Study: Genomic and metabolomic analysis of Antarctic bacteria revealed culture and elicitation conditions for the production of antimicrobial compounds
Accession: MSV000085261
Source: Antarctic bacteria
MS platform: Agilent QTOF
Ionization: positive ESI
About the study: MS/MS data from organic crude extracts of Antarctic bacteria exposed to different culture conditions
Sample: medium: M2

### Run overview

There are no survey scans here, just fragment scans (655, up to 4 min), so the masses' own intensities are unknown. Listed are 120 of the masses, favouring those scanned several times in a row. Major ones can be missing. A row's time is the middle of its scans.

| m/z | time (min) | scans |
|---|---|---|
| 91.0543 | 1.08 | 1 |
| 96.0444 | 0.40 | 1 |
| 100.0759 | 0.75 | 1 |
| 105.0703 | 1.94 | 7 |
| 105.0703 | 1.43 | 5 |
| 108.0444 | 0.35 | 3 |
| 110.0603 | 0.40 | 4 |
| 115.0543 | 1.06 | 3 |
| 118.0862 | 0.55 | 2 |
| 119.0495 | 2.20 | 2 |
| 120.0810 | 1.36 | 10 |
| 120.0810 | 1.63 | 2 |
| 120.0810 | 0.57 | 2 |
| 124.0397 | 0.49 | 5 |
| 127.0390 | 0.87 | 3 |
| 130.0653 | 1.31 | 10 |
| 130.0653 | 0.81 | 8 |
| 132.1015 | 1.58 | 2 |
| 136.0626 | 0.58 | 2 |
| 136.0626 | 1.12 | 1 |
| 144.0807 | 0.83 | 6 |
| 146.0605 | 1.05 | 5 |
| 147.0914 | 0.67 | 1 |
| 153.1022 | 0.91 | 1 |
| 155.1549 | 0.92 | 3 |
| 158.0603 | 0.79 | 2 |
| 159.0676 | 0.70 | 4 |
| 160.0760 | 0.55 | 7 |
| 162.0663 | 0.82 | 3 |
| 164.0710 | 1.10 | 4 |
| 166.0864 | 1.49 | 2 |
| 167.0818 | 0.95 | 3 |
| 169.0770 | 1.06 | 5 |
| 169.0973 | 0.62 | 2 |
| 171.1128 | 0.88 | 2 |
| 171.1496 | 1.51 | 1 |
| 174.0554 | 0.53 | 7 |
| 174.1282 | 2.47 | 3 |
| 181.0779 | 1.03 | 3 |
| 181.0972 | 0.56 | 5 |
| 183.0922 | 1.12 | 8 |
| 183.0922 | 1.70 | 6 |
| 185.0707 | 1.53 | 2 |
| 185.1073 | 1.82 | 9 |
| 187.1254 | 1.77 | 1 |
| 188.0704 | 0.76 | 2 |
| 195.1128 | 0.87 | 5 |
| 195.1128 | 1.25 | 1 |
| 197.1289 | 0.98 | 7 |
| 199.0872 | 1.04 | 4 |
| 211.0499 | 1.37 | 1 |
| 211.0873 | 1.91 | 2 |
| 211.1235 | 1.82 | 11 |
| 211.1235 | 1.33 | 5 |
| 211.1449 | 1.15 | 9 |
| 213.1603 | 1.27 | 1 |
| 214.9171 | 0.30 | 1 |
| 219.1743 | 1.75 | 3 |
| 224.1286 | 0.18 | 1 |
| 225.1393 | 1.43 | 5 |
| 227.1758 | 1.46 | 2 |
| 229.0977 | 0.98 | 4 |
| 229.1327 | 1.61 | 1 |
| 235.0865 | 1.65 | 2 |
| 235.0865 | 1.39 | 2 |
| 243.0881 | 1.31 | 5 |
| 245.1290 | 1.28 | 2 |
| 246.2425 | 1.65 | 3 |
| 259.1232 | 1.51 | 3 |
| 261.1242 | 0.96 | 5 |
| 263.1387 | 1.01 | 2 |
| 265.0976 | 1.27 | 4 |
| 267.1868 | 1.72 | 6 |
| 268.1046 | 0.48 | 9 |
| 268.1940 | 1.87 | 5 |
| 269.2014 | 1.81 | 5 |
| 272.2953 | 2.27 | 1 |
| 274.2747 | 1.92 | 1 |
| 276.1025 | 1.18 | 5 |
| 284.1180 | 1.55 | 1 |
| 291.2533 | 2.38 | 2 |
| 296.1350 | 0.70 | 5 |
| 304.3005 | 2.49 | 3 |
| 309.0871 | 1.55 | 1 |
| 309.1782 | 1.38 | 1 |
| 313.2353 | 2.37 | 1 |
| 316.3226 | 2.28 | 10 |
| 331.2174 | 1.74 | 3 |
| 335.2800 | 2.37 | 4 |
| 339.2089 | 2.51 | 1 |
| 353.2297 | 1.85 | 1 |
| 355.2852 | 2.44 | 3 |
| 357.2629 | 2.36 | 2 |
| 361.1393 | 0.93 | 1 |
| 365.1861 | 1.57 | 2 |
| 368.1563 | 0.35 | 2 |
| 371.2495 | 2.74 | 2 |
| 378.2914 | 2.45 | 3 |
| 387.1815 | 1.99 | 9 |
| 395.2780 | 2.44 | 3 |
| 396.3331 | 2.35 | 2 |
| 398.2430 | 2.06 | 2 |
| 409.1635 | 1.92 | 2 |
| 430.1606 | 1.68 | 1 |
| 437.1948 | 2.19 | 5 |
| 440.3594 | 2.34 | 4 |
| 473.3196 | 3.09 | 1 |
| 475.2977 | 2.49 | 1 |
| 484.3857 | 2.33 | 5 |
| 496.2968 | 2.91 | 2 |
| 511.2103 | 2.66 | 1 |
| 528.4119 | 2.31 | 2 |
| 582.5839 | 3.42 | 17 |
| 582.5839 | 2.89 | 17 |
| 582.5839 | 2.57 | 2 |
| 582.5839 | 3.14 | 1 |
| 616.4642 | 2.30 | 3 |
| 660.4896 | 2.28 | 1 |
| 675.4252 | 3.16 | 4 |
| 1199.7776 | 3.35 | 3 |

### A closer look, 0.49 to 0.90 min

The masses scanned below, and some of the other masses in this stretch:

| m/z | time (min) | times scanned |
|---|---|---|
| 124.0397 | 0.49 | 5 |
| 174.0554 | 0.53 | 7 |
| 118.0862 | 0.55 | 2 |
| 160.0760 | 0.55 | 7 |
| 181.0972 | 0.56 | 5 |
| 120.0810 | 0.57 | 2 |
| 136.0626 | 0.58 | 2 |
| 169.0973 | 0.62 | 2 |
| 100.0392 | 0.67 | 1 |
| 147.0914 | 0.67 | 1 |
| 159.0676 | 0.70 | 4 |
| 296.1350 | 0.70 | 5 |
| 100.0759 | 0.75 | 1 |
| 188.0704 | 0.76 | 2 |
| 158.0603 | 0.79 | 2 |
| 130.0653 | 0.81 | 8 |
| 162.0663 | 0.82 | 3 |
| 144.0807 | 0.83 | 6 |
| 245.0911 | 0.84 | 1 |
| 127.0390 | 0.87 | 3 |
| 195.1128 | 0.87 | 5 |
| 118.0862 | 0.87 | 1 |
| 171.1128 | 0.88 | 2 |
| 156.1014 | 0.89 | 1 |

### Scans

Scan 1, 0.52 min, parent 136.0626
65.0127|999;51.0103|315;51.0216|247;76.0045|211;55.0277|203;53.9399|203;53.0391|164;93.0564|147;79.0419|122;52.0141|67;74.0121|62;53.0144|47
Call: The ion is C5H6N5+. May be an in-source fragment.
Fragment ions: 55.0277 C2H3N2+ (loss of C3H3N3); 65.0127 C3HN2+ (loss of C2H5N3)

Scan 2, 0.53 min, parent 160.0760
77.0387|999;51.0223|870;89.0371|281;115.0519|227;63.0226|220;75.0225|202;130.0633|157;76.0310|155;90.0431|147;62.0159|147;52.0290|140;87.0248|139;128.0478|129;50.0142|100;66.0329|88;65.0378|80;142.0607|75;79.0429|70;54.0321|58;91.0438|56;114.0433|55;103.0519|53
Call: Ion C10H10NO+, likely [M+H]+ of C10H9NO; structure open.
Fragment ions: 51.0223 C4H3+ (loss of C6H7NO); 54.0321 C3H4N+ (loss of C7H6O); 63.0226 C5H3+ (loss of C5H7NO); 65.0378 C5H5+ (loss of C5H5NO); 66.0329 C4H4N+ (loss of C6H6O); 77.0387 C6H5+ (loss of C4H5NO); 89.0371 C7H5+ (loss of C3H5NO); 128.0478 C9H6N+ (loss of CH4O); 130.0633 C9H8N+ (loss of CH2O)

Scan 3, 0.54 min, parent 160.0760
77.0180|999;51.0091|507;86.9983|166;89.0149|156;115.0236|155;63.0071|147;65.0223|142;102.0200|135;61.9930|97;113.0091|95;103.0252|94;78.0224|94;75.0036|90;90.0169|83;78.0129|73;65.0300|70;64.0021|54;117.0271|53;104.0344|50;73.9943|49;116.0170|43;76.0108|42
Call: The ion is C10H10NO+. A better scan would help confirm this. Some main peaks are unassigned, so the spectrum may be mixed.

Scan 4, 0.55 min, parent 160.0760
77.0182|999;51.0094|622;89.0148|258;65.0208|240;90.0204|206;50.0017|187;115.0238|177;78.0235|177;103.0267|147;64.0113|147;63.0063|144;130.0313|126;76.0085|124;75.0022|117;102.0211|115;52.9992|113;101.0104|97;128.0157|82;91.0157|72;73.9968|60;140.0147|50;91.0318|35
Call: The ion is C10H10NO+. A better scan would help confirm this. Some main peaks are unassigned, so the spectrum may be mixed.

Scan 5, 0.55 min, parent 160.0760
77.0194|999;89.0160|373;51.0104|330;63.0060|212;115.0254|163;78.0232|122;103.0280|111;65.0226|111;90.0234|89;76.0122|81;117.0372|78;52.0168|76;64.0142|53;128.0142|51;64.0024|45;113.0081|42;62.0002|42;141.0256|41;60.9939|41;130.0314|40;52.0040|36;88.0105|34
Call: Tentative composition C10H10NO+. A better scan would help confirm this. Some main peaks are unassigned, so the spectrum may be mixed.

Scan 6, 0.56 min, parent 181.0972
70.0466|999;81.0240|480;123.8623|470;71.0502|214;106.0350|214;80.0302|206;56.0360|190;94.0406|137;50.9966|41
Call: Tentative composition C9H13N2O2+. A better scan would help confirm this. Some main peaks are unassigned, so the spectrum may be mixed.

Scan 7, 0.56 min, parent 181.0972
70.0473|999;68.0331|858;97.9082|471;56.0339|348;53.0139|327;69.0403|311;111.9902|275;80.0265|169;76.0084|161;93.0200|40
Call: Tentative composition C9H13N2O2+. A better scan would help confirm this. Some main peaks are unassigned, so the spectrum may be mixed.

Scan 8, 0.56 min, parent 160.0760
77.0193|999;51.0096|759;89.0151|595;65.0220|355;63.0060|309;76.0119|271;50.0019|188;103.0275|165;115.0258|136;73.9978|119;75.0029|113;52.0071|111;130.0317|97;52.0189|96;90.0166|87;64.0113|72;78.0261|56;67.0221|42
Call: The ion is C10H10NO+. A better scan would help confirm this. Some main peaks are unassigned, so the spectrum may be mixed.

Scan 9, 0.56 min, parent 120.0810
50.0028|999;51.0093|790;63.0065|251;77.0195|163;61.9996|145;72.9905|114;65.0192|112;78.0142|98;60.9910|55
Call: The ion is C8H10N+.
Fragment ions: 50.0028 C3N+ (loss of C5H10)

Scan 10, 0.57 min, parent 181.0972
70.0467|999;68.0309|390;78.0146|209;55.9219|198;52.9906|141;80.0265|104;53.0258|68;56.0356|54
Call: Tentative composition C9H13N2O2+. A better scan would help confirm this. Some main peaks are unassigned, so the spectrum may be mixed.

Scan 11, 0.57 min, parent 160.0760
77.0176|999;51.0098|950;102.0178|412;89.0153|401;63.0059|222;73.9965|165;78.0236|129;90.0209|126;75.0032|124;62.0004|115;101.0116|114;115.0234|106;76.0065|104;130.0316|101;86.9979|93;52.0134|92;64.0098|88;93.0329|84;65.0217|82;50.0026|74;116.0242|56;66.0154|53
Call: The ion is C10H10NO+. A better scan would help confirm this. Some main peaks are unassigned, so the spectrum may be mixed.

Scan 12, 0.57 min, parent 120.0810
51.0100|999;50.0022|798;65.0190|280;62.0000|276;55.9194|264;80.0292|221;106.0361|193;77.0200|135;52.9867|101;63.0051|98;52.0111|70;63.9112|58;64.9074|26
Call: Tentative composition C8H10N+. A better scan would help confirm this.
Fragment ions: 50.0022 C3N+ (loss of C5H10)

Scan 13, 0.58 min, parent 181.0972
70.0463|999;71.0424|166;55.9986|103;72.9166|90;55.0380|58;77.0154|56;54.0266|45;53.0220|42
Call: Tentative composition C9H13N2O2+. A better scan would help confirm this. Some main peaks are unassigned, so the spectrum may be mixed.

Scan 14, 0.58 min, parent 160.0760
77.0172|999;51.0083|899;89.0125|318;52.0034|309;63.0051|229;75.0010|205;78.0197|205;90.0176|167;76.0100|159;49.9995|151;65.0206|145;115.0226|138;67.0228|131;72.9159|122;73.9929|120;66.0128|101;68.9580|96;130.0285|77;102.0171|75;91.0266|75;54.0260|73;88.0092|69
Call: Tentative composition C10H10NO+. A better scan would help confirm this. Some main peaks are unassigned, so the spectrum may be mixed.

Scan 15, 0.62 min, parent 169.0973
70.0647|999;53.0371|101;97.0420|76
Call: Ion C8H13N2O2+, likely [M+H]+ of C8H12N2O2; structure open.
Possible structures for C8H12N2O2 [M+H]+ (probability): 0.12 (5-pyrrolidin-2-yl-1,2-oxazol-3-yl)methanol, OCc1cc(C2CCCN2)on1 (in silico); 0.88 something else
Fragment ions: 53.0371 C4H5+ (loss of C4H8N2O2); 70.0647 C4H8N+ (loss of C4H5NO2)

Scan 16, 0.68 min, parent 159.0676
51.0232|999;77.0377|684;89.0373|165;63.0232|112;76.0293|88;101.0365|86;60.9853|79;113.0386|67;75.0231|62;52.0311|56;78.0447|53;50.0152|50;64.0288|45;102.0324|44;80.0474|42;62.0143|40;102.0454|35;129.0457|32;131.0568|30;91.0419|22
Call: Ion C8H7N4+, likely [M+H]+ of C8H6N4; structure open.
Fragment ions: 51.0232 C4H3+ (loss of C4H4N4); 63.0232 C5H3+ (loss of C3H4N4); 77.0377 C6H5+ (loss of C2H2N4); 102.0324 C7H4N+ (loss of CH3N3)

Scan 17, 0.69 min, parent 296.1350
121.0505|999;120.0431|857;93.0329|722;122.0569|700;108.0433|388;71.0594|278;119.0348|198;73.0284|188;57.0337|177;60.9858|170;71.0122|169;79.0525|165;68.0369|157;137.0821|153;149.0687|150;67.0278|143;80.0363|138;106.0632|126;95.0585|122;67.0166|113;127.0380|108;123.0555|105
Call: Likely N6,N6-Dimethyladenosine, CN(C)c1ncnc2c1ncn2C1OC(CO)C(O)C1O (C12H17N5O4, [M+H]+).
Possible structures for C12H17N5O4 [M+H]+ (probability): 0.73 N6,N6-Dimethyladenosine, CN(C)c1ncnc2c1ncn2C1OC(CO)C(O)C1O; 0.27 something else
Fragment ions: 57.0337 C3H5O+; 67.0166 C4H3O+; 67.0278 C3H3N2+; 71.0122 C3H3O2+; 71.0594 C3H7N2+; 73.0284 C3H5O2+; 79.0525 C6H7+; 93.0329 C6H5O+; 95.0585 C5H7N2+; 106.0632 C7H8N+ (loss of C5H10N4O4); 108.0433 C6H6NO+ (loss of C6H12N4O3); 120.0431 C7H6NO+ (loss of C5H12N4O3); 127.0380 C6H7O3+ (loss of C6H11N5O); 137.0821 C6H9N4+ (loss of C6H9NO4)

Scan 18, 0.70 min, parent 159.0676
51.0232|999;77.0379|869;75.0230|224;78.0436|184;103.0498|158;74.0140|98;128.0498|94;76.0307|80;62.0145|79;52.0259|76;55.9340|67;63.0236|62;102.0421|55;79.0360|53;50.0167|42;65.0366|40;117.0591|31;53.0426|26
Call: Ion C8H7N4+, likely [M+H]+ of C8H6N4; structure open. A better scan would help confirm this.
Fragment ions: 51.0232 C4H3+ (loss of C4H4N4); 63.0236 C5H3+ (loss of C3H4N4); 77.0379 C6H5+ (loss of C2H2N4)

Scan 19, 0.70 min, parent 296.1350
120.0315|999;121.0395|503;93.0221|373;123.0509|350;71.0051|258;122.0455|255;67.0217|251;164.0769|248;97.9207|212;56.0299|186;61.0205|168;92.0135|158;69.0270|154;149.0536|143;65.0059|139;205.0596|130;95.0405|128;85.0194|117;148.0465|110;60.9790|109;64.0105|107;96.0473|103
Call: Likely N6,N6-Dimethyladenosine, CN(C)c1ncnc2c1ncn2C1OC(CO)C(O)C1O (C12H17N5O4, [M+H]+). A better scan would help confirm this.
Possible structures for C12H17N5O4 [M+H]+ (probability): 0.72 N6,N6-Dimethyladenosine, CN(C)c1ncnc2c1ncn2C1OC(CO)C(O)C1O; 0.28 something else
Fragment ions: 121.0395 C6H5N2O+ (loss of C6H13N3O3); 205.0596 C10H9N2O3+ (loss of C2H9N3O)

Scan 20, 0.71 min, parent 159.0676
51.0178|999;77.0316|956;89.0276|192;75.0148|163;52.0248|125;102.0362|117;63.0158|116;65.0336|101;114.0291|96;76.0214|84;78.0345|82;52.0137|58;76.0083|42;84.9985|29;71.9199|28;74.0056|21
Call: The ion is C8H7N4+. A better scan would help confirm this. Some main peaks are unassigned, so the spectrum may be mixed.

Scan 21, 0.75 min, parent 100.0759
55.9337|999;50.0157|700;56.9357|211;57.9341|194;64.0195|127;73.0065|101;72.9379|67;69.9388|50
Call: Tentative composition C5H10NO+. May be an in-source fragment. Some main peaks are unassigned, so the spectrum may be mixed.

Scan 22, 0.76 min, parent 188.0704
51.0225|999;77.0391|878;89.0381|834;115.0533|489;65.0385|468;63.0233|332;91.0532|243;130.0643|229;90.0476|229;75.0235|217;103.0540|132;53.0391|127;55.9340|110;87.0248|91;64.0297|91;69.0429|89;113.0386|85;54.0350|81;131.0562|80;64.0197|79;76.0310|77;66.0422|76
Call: The ion is C11H10NO2+.
Fragment ions: 51.0225 C4H3+ (loss of C7H7NO2); 53.0391 C4H5+ (loss of C7H5NO2); 54.0350 C3H4N+ (loss of C8H6O2); 63.0233 C5H3+ (loss of C6H7NO2); 65.0385 C5H5+ (loss of C6H5NO2); 77.0391 C6H5+ (loss of C5H5NO2); 89.0381 C7H5+ (loss of C4H5NO2); 91.0532 C7H7+ (loss of C4H3NO2); 103.0540 C8H7+ (loss of C3H3NO2); 113.0386 C9H5+ (loss of C2H5NO2); 115.0533 C9H7+ (loss of C2H3NO2); 130.0643 C9H8N+ (loss of C2H2O2)

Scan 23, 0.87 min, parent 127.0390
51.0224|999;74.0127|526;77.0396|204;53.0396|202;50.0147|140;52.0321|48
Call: The ion is C6H7O3+.
Fragment ions: 51.0224 C4H3+ (loss of C2H4O3); 53.0396 C4H5+ (loss of C2H2O3)

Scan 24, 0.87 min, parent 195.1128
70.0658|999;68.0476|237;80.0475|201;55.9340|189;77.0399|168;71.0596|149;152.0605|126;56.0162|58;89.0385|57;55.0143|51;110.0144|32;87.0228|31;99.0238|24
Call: The ion is C10H15N2O2+.
Possible structures for C10H14N2O2 [M+H]+ (probability): 0.41 O=C1C2CCCN2C(=O)C2CCCN12; 0.05 C=CCC1NC(=O)C2CCCN2C1=O; 0.54 something else
Fragment ions: 68.0476 C4H6N+ (loss of C6H9NO2); 70.0658 C4H8N+ (loss of C6H7NO2); 71.0596 C3H7N2+ (loss of C7H8O2); 77.0399 C6H5+ (loss of C4H10N2O2); 89.0385 C7H5+ (loss of C3H10N2O2)

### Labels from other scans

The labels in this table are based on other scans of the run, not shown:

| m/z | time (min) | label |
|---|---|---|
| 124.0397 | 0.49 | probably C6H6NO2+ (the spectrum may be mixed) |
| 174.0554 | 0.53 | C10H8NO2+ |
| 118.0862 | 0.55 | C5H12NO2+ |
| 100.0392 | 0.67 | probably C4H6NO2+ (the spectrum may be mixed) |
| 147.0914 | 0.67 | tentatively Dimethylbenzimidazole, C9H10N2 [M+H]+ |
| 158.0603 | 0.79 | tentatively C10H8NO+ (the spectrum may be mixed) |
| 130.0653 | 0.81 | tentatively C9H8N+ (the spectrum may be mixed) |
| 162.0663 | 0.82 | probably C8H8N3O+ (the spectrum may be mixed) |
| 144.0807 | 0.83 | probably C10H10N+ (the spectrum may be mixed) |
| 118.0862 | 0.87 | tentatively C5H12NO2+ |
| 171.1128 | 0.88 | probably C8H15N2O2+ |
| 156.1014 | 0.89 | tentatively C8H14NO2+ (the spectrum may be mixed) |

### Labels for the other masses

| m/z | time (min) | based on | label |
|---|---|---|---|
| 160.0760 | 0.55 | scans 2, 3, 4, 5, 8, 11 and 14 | probably C10H9NO [M+H]+ |
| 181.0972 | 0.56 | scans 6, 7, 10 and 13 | tentatively C9H13N2O2+ (the spectrum may be mixed) |
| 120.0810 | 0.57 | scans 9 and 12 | C8H10N+ |
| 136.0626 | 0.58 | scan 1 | C5H6N5+ |
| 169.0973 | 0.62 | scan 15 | probably C8H12N2O2 [M+H]+ |
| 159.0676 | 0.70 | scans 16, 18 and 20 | probably C8H6N4 [M+H]+ |
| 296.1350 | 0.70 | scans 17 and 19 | likely N6,N6-Dimethyladenosine, C12H17N5O4 [M+H]+ |
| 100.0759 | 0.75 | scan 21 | tentatively C5H10NO+ (the spectrum may be mixed) |
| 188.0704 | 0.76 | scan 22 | C11H10NO2+ |
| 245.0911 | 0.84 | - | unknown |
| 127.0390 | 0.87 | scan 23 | C6H7O3+ |
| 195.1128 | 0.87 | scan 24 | C10H15N2O2+ |